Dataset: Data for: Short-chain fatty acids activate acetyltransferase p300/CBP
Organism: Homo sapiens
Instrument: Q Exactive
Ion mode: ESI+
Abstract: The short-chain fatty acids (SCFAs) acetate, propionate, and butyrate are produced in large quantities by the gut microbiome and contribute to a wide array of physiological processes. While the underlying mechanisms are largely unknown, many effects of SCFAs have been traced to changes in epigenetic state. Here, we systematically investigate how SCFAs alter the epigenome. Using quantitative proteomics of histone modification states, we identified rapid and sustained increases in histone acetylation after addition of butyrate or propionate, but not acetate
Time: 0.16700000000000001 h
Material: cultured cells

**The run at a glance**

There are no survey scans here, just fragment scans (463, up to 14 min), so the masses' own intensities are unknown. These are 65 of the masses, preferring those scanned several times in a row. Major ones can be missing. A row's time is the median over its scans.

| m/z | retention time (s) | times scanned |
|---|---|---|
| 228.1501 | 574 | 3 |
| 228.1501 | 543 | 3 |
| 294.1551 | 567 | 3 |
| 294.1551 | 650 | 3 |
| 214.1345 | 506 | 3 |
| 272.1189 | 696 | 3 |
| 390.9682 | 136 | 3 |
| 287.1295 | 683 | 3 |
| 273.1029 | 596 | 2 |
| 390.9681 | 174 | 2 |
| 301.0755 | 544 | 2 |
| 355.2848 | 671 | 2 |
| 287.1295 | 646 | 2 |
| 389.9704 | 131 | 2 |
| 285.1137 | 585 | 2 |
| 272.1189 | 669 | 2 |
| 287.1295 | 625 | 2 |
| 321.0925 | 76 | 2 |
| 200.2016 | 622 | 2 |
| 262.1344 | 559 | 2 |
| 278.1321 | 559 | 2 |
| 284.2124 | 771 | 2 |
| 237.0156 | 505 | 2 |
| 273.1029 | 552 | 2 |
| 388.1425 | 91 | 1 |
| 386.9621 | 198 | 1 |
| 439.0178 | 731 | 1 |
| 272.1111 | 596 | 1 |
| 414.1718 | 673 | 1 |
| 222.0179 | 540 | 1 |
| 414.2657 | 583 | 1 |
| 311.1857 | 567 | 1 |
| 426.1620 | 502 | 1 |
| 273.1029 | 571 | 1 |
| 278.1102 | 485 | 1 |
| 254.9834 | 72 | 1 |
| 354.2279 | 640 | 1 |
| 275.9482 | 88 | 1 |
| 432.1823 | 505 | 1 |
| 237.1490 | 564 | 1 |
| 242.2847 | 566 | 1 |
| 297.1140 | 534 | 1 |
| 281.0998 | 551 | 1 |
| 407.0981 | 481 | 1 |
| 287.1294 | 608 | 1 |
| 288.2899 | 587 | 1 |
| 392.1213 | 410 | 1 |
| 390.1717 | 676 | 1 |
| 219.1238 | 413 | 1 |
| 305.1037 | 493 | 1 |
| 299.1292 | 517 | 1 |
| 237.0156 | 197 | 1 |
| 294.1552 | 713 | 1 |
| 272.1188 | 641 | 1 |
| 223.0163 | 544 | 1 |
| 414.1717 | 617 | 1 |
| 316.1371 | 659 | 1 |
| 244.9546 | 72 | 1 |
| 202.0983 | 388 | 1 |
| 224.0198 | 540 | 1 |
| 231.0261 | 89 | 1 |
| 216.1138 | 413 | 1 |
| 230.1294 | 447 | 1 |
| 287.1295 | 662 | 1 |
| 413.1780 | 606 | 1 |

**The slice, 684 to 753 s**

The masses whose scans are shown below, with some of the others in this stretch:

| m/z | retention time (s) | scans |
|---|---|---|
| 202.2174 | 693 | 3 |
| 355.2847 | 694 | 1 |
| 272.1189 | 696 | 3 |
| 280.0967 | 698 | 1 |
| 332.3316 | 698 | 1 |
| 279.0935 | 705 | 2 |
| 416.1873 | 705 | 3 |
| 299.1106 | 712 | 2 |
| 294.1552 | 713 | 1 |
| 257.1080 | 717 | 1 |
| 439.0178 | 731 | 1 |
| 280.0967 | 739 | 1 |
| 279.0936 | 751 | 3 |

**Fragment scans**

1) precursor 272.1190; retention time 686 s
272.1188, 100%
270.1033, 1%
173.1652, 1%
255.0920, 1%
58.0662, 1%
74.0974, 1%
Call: Tentative composition C18H14N3+.

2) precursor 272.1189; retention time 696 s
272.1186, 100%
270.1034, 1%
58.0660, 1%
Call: Tentative composition C18H14N3+.

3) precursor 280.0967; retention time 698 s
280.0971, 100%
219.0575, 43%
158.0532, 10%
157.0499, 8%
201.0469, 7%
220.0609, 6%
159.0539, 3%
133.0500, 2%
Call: Tentative composition C18H16OP+. What was isolated is the M+1 isotope of that ion.

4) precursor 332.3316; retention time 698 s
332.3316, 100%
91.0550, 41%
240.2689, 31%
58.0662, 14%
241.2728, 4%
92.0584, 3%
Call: [M]+ of C23H42N; a weak lead is Benzyl-dimethyl-tetradecylammonium, CCCCCCCCCCCCCC[N+](C)(C)Cc1ccccc1 or something close to it. This spectrum alone may not be enough to confirm it.
Peaks:
- 58.0662 C3H8N+
- 91.0550 C7H7+
- 240.2689 C16H34N+
- 332.3316 C23H42N+ (precursor)

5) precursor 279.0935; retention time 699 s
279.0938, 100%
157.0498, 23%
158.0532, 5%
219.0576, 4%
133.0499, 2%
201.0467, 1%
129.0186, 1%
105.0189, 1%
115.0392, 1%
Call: Tentative composition C18H16OP+.

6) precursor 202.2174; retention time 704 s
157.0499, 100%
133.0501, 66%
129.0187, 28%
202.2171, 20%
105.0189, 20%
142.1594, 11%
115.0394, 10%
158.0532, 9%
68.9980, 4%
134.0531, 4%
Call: Tentative composition C12H28NO+. This spectrum alone may not be enough to confirm it. Some main peaks are unassigned, so the spectrum may be mixed.

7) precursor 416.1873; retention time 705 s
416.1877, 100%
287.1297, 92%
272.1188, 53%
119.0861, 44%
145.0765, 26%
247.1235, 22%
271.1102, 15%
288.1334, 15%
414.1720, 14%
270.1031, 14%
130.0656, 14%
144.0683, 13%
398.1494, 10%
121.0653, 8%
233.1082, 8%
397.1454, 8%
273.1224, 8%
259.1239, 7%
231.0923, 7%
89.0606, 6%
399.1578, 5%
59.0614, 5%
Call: Small ions: 145.0765 C9H9N2+, 130.0656 C9H8N+, 121.0653 C8H9O+, 119.0861 C9H11+. Formula: undetermined. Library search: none.

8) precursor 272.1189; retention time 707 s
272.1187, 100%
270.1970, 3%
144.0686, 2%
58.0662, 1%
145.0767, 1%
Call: C18H14N3+; most likely C18H13N3 as [M+H]+. No structure assigned.

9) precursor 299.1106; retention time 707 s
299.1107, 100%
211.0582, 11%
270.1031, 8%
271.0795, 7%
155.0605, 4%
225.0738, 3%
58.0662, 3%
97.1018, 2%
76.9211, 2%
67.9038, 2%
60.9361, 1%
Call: Likely Triethyl citrate, CCOC(=O)CC(O)(CC(=O)OCC)C(=O)OCC (C12H20O7, [M+Na]+).
Chance of each structure for C12H20O7 [M+Na]+:
- Triethyl citrate, CCOC(=O)CC(O)(CC(=O)OCC)C(=O)OCC, p=86%
- none of these, p=14%
Peaks:
- 97.1018 C7H13+
- 211.0582 C8H12NaO5+
- 225.0738 C9H14NaO5+
- 271.0795 C10H16NaO7+
- 299.1107 C12H20NaO7+ (precursor)

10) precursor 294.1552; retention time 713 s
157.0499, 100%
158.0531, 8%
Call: Likely Triethyl citrate, CCOC(=O)CC(O)(CC(=O)OCC)C(=O)OCC (C12H20O7, [M+NH4]+).
Chance of each structure for C12H20O7 [M+NH4]+:
- Triethyl citrate, CCOC(=O)CC(O)(CC(=O)OCC)C(=O)OCC, p=88%
- none of these, p=12%

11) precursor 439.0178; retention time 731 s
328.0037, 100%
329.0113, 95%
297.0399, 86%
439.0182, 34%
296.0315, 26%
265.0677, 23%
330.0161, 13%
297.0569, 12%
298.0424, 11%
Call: Candidate ion formulas, none certain: C19H11N4O5S2+ 0.14. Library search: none.

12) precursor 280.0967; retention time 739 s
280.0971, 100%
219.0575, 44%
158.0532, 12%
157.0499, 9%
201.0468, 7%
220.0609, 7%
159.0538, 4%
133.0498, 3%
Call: Tentative composition C18H16OP+. What was isolated is the M+1 isotope of that ion.

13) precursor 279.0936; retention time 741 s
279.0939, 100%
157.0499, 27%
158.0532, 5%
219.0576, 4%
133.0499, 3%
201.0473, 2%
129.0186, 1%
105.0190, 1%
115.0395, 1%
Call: Tentative composition C18H16OP+.

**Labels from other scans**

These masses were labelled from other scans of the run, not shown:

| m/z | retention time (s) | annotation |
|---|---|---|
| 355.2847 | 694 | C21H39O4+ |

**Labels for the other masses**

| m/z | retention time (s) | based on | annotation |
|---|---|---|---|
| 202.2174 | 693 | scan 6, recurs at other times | tentatively C12H28NO+ (the spectrum may be mixed) (perhaps background, or a peak's tail) |
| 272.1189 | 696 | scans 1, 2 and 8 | probably C18H13N3 [M+H]+ |
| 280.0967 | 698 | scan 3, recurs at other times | perhaps an isotope peak of C18H16OP+ (perhaps background, or a peak's tail) |
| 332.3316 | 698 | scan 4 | tentatively Benzyl-dimethyl-tetradecylammonium or an isomer, C23H42N [M]+, usually a lab contaminant |
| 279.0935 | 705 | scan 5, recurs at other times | tentatively C18H16OP+ (perhaps background, or a peak's tail) |
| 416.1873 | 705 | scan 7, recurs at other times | unknown (perhaps background, or a peak's tail) |
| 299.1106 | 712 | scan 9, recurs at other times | likely Triethyl citrate, C12H20O7 [M+Na]+, usually a lab contaminant (perhaps background, or a peak's tail) |
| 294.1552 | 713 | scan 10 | likely Triethyl citrate, C12H20O7 [M+NH4]+, usually a lab contaminant |
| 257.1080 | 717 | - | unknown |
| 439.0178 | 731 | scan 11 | unknown |
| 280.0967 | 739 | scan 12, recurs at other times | perhaps an isotope peak of C18H16OP+ (perhaps background, or a peak's tail) |
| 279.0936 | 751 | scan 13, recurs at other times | tentatively C18H16OP+ (perhaps background, or a peak's tail) |